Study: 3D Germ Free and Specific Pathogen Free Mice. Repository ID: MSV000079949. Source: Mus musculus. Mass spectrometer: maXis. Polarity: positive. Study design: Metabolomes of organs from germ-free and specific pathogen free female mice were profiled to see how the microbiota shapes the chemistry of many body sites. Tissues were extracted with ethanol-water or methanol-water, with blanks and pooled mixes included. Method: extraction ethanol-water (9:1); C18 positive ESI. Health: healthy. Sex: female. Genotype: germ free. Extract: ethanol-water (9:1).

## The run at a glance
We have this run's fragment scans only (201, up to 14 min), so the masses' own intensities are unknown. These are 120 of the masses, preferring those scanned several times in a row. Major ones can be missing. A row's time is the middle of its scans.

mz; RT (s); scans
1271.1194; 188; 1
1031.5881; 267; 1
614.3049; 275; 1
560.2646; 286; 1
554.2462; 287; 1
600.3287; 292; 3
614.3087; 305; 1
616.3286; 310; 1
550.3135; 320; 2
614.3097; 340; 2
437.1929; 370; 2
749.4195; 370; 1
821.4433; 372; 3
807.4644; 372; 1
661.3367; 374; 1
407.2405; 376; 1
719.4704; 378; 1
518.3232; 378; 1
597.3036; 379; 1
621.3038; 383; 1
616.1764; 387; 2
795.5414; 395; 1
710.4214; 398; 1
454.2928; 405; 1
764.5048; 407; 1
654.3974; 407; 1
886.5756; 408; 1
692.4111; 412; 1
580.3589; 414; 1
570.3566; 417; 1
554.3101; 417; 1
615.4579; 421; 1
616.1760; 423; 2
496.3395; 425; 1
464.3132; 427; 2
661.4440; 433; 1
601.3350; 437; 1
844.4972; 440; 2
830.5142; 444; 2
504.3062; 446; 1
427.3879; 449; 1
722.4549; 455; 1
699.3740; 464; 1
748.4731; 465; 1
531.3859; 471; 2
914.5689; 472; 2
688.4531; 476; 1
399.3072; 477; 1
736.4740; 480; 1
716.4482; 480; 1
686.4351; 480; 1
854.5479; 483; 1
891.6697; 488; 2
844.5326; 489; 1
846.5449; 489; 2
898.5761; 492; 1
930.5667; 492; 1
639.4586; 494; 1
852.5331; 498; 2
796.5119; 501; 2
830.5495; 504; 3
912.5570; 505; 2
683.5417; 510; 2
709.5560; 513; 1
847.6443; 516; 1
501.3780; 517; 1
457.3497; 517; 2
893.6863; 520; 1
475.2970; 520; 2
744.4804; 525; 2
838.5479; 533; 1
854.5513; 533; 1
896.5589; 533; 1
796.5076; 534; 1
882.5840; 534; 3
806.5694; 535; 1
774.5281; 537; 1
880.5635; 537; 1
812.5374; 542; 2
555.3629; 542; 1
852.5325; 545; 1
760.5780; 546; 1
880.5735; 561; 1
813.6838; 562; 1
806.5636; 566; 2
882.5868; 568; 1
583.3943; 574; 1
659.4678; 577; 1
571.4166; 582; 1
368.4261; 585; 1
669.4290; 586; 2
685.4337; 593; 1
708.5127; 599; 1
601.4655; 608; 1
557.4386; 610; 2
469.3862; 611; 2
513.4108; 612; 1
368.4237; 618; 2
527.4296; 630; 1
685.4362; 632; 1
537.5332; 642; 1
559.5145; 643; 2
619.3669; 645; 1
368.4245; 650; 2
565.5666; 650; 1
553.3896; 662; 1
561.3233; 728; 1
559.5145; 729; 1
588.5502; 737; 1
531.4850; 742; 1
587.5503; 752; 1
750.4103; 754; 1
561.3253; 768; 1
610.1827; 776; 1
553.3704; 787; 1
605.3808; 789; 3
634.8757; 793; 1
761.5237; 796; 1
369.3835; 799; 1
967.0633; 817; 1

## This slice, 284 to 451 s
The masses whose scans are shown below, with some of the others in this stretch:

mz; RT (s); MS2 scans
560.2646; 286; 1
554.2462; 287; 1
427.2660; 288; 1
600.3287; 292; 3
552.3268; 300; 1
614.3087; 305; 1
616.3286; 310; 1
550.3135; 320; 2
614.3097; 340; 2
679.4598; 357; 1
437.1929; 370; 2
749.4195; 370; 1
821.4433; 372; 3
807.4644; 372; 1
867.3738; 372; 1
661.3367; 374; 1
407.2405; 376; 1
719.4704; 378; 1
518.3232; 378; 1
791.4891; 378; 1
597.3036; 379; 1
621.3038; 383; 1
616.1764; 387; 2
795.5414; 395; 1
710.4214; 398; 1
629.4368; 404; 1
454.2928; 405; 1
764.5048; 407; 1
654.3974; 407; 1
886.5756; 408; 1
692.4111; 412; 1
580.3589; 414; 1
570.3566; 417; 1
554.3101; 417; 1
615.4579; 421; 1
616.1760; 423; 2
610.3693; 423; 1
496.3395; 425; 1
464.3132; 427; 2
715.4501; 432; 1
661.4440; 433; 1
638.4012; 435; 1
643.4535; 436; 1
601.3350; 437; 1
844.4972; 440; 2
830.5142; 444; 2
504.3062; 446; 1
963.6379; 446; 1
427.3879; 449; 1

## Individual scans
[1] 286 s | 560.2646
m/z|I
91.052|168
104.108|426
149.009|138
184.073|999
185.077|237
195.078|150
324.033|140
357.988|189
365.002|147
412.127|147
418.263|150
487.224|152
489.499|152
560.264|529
By mass alone: 104.108 C5H14NO+.

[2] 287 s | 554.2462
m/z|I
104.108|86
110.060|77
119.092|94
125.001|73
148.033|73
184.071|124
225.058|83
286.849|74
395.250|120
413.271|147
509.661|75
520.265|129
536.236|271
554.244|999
Mass differences fit H2O to 536.236.

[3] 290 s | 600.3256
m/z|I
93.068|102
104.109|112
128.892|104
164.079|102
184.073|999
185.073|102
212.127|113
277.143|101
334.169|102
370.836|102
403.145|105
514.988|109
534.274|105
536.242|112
Ion formula probably C30H51NO9P+. This scan alone may not settle the call. Confidence 0.86.
Peak formulas, by exact mass: 277.143 C16H21O4+ | 334.169 C19H27O3P+• | 534.274 C29H43O7P+•

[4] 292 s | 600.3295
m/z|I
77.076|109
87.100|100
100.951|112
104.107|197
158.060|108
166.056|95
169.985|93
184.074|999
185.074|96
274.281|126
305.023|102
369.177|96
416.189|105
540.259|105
Ion formula probably C30H51NO9P+. Confidence 0.82. Class: Glycerophospholipids.
Peak formulas, by exact mass: 104.107 C5H14NO+ | 158.060 C10H8NO+ | 169.985 C2H5NO6P+

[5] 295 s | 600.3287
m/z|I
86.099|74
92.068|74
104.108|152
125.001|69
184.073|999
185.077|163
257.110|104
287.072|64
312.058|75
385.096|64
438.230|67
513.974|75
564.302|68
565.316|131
Ion formula C30H51NO9P+; adduct and structure open. Confidence 0.94.
Peak formulas, by exact mass: 104.108 C5H14NO+ | 287.072 C19H11O3+ | 565.316 C30H48NO7P+•

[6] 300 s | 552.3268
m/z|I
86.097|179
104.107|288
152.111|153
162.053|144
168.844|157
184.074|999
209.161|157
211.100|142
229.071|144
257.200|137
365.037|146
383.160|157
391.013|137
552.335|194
Ion formula probably C26H51NO9P+. This scan alone may not settle the call. Confidence 0.88.
Peak formulas, by exact mass: 86.097 C5H12N+ | 104.107 C5H14NO+ | 211.100 C14H13NO+• | 229.071 C10H13O6+ | 552.335 C26H51NO9P+ (precursor)

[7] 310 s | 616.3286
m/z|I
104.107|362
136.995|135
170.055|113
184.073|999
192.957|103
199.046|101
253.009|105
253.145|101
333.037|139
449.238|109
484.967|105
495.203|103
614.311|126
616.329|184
By mass alone: 170.055 C6H8N3O3+, 104.107 C5H14NO+.

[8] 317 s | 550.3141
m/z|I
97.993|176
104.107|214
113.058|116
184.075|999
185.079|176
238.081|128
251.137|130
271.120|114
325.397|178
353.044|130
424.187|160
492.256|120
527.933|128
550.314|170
Ion formula probably C26H49NO9P+. Confidence 0.74.
Peak formulas, by exact mass: 104.107 C5H14NO+ | 271.120 C16H17NO3+• | 550.314 C26H49NO9P+ (precursor)

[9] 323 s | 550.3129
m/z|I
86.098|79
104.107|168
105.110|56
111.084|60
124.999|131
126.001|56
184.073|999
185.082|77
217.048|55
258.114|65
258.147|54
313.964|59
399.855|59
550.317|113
Tentatively the lipid PC 18:1;O2 (C26H50NO10P, [M+H-H2O]+). Confidence 0.57.
Peak formulas, by exact mass: 104.107 C5H14NO+ | 124.999 C2H6O4P+ | 185.082 C9H13O4+ | 217.048 C5H14O7P+ | 258.114 C15H16NO3+ | 550.317 C26H49NO9P+ (precursor)

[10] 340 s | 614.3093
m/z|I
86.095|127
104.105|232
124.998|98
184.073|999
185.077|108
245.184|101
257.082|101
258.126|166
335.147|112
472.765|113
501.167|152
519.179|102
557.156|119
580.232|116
Ion formula probably C30H49NO10P+. Confidence 0.57.
Peak formulas, by exact mass: 257.082 C15H13O4+ | 258.126 C12H21NO3P+

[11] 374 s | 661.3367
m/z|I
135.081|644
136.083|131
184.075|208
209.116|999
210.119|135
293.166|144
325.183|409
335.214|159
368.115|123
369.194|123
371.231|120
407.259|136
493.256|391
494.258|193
Ion formula probably C39H49O9+. This scan alone may not settle the call. Confidence 0.74.
Candidates for C39H48O9 [M+H]+, with the chance of each: COC(O)COc1ccc(C(C)(C)c2ccc(OCC(O)COc3ccc(C(C)(C)c4ccc(OCC(O)OC)cc4)cc3)cc2)cc1, p=0.12 | CC(C)(c1ccc(OCC(O)CO)cc1)c1ccc(OCC(O)COc2ccc(C(C)(C)c3ccc(OCC(O)CO)cc3)cc2)cc1, p=0.12 | other, p=0.76
Peak formulas, by exact mass: 135.081 C9H11O+ | 209.116 C12H17O3+ | 407.259 C27H35O3+ | 493.256 C30H37O6+

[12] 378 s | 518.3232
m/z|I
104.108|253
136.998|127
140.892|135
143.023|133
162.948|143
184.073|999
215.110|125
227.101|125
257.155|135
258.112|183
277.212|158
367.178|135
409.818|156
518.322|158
LPC 18:3, C26H48NO7P, [M+H]+; lysophosphatidylcholine by its class-specific fragments.
Peak formulas, by exact mass: 104.108 C5H14NO+ | 257.155 C17H21O2+ | 258.112 C15H16NO3+ | 518.322 C26H49NO7P+ (precursor)

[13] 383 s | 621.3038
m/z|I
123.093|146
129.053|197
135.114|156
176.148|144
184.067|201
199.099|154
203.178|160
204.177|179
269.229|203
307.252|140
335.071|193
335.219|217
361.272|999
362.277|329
Ion formula probably C34H46NaO9+. This scan alone may not settle the call.

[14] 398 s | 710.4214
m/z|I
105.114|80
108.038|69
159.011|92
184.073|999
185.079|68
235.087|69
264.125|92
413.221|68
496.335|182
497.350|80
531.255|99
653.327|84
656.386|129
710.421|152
Best formula C38H53F2N7O4 as [M+H]+; not identified further.
Peak formulas, by exact mass: 159.011 C4HF2N4O+ | 531.255 C26H33F2N6O4+ | 710.421 C38H54F2N7O4+ (precursor)

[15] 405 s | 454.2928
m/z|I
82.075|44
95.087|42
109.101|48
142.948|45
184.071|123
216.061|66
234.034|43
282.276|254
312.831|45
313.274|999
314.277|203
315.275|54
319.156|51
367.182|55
Ion formula C21H45NO7P+; adduct and structure open. Confidence 0.98.
Peak formulas, by exact mass: 109.101 C8H13+ | 313.274 C19H37O3+

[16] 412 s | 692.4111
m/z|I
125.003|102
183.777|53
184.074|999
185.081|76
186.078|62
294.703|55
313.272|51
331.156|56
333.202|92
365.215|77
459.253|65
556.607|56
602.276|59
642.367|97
Likely the lipid PC 26:3;O3 (C34H62NO11P, [M+H]+). Confidence 0.80.
Peak formulas, by exact mass: 313.272 C19H37O3+ | 365.215 C17H33O8+ | 459.253 C23H40O7P+

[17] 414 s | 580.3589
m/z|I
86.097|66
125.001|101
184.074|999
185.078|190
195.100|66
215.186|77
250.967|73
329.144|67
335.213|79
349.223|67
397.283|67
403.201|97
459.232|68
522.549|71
Ion formula probably C28H55NO9P+. This scan alone may not settle the call. Confidence 0.80.
Peak formulas, by exact mass: 86.097 C5H12N+

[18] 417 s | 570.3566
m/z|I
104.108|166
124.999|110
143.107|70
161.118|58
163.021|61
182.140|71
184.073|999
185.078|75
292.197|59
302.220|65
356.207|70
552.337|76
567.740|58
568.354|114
LPC 22:5, C30H52NO7P, [M+H]+; lysophosphatidylcholine by its class-specific fragments. Double-bond position and branching are not determined.
Peak formulas, by exact mass: 104.108 C5H14NO+ | 124.999 C2H6O4P+ | 143.107 C8H15O2+

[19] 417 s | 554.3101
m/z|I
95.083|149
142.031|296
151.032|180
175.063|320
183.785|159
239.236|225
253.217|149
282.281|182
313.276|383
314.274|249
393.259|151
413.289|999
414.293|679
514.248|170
Ion formula probably C25H49NO10P+. This scan alone may not settle the call.

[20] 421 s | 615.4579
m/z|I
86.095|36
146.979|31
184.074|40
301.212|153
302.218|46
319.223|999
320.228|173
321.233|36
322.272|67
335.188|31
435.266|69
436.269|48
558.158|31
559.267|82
Ion formula probably C36H64NaO6+. This scan alone may not settle the call. Confidence 0.80.
Peak formulas, by exact mass: 301.212 C18H30NaO2+ | 319.223 C18H32NaO3+

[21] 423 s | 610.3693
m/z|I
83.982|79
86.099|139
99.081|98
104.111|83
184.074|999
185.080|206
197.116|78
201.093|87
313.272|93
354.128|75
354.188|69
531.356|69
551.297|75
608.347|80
Ion C29H57NO10P+, likely [M+H]+ of C29H56NO10P; structure open. Confidence 0.77.
Peak formulas, by exact mass: 99.081 C6H11O+ | 313.272 C19H37O3+ | 551.297 C26H48O10P+

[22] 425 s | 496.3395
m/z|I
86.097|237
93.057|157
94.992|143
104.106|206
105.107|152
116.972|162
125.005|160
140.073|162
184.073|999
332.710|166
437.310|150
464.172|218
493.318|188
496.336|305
lysophosphatidylcholine; LPC 16:0; C24H50NO7P; [M+H]+.
Peak formulas, by exact mass: 86.097 C5H12N+ | 93.057 C6H7N+• | 496.336 C24H51NO7P+ (precursor)

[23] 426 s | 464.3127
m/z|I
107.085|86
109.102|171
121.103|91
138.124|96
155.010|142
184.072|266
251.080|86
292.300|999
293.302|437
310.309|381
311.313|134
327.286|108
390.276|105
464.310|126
Ion C23H47NO6P+, likely [M+H]+ of C23H46NO6P; structure open. Confidence 0.79.
Peak formulas, by exact mass: 107.085 C8H11+ | 109.102 C8H13+ | 155.010 C3H8O5P+ | 292.300 C20H38N+ | 310.309 C20H40NO+ | 390.276 C20H41NO4P+ | 464.310 C23H47NO6P+ (precursor)

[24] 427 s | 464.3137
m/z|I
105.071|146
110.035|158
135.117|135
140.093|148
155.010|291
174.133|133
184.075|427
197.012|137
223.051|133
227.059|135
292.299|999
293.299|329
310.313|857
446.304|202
Ion formula C23H47NO6P+; adduct and structure open.

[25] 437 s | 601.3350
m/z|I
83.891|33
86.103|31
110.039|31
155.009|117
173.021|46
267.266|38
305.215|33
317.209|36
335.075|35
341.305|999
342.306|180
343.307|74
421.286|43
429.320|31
Likely the lipid LPI 18:0 (C27H53O12P, [M+H]+). This scan alone may not settle the call. Confidence 0.70.
Peak formulas, by exact mass: 173.021 C3H10O6P+ | 341.305 C21H41O3+ | 421.286 C25H42O3P+

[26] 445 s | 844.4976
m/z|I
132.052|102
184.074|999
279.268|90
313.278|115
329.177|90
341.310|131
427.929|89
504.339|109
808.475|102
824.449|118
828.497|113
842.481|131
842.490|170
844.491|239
Mass differences fit 2 H2O to 808.475.

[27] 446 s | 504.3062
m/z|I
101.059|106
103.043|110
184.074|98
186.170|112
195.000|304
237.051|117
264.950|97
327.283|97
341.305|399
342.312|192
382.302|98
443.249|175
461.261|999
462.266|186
Tentatively the lipid LPE 18:0 (C23H48NO7P, [M+Na]+). Confidence 0.52.
Peak formulas, by exact mass: 101.059 C5H9O2+ | 341.305 C21H41O3+ | 461.261 C21H43NaO7P+

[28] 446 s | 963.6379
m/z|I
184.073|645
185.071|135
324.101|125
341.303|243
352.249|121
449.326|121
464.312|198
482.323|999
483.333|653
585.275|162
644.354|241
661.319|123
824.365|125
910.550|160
Comes out with scan 27, and the two masses fit one molecule, C23H48NO7P, as [M+Na]+ there and [2M+H]+ here. The ion is then C46H97N2O14P2+.
Peak formulas, by exact mass: 341.303 C21H41O3+ | 352.249 C20H34NO4+ | 449.326 C27H45O5+ | 464.312 C23H47NO6P+ | 482.323 C23H49NO7P+ | 644.354 C25H60NO13P2+

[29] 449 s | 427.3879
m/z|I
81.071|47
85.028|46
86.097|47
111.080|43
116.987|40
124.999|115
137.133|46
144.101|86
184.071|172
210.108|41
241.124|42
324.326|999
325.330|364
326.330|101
Ion C25H51N2O3+, likely [M+H]+ of C25H50N2O3; structure open. Confidence 0.86.
Candidates for C25H50N2O3 [M+H]+, with the chance of each: carboxymethyl-dimethyl-[3-(octadecanoylamino)propyl]azanium, CCCCCCCCCCCCCCCCCC(=O)NCCC[N+](C)(C)CC(=O)[O-], p=0.38 | CC(C)CCCCCCCCCCCCCCC(=O)NCCC[N+](C)(C)CC(=O)[O-], p=0.07 | other, p=0.55
Peak formulas, by exact mass: 85.028 C4H5O2+ | 86.097 C5H12N+ | 111.080 C7H11O+ | 137.133 C10H17+ | 324.326 C21H42NO+

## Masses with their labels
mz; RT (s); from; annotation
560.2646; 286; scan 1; unassigned
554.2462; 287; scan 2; unassigned
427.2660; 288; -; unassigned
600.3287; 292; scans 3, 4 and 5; tentatively C30H51NO9P+
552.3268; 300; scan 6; tentatively C26H51NO9P+
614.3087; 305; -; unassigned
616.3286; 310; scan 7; unassigned
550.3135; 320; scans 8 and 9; tentatively PC 18:1;O2, C26H50NO10P [M+H-H2O]+
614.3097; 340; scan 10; tentatively C30H49NO10P+
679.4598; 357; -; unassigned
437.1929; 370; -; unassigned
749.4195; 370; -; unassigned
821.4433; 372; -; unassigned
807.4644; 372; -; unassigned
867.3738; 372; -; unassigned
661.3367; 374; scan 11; tentatively C39H49O9+
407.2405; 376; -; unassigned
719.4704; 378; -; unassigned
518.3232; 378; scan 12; LPC 18:3, C26H48NO7P [M+H]+
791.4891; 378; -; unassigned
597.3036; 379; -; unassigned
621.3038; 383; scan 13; tentatively C34H46NaO9+
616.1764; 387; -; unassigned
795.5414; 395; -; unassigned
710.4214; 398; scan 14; probably C38H53F2N7O4 [M+H]+
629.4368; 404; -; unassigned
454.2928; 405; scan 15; C21H45NO7P+
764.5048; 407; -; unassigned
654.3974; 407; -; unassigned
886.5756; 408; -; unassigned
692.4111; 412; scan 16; likely PC 26:3;O3, C34H62NO11P [M+H]+
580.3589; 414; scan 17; tentatively C28H55NO9P+
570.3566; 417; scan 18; LPC 22:5, C30H52NO7P [M+H]+
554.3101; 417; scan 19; tentatively C25H49NO10P+
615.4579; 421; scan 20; tentatively C36H64NaO6+
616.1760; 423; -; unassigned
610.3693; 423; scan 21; probably C29H56NO10P [M+H]+
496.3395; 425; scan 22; LPC 16:0, C24H50NO7P [M+H]+
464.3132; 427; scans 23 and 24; probably C23H46NO6P [M+H]+
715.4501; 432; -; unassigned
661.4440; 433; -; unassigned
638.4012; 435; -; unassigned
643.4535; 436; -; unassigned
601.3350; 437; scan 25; likely LPI 18:0, C27H53O12P [M+H]+
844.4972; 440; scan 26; unassigned
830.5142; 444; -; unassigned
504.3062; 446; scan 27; tentatively LPE 18:0, C23H48NO7P [M+Na]+
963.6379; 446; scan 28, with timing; probably [2M+H]+ of the molecule that gives 504.3062 (tentatively LPE 18:0)
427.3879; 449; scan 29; probably C25H50N2O3 [M+H]+

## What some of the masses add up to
- At 446 s, 2 masses probably come from one molecule, tentatively LPE 18:0 (C23H48NO7P): 504.3062 [M+Na]+ and 963.6379 [2M+H]+.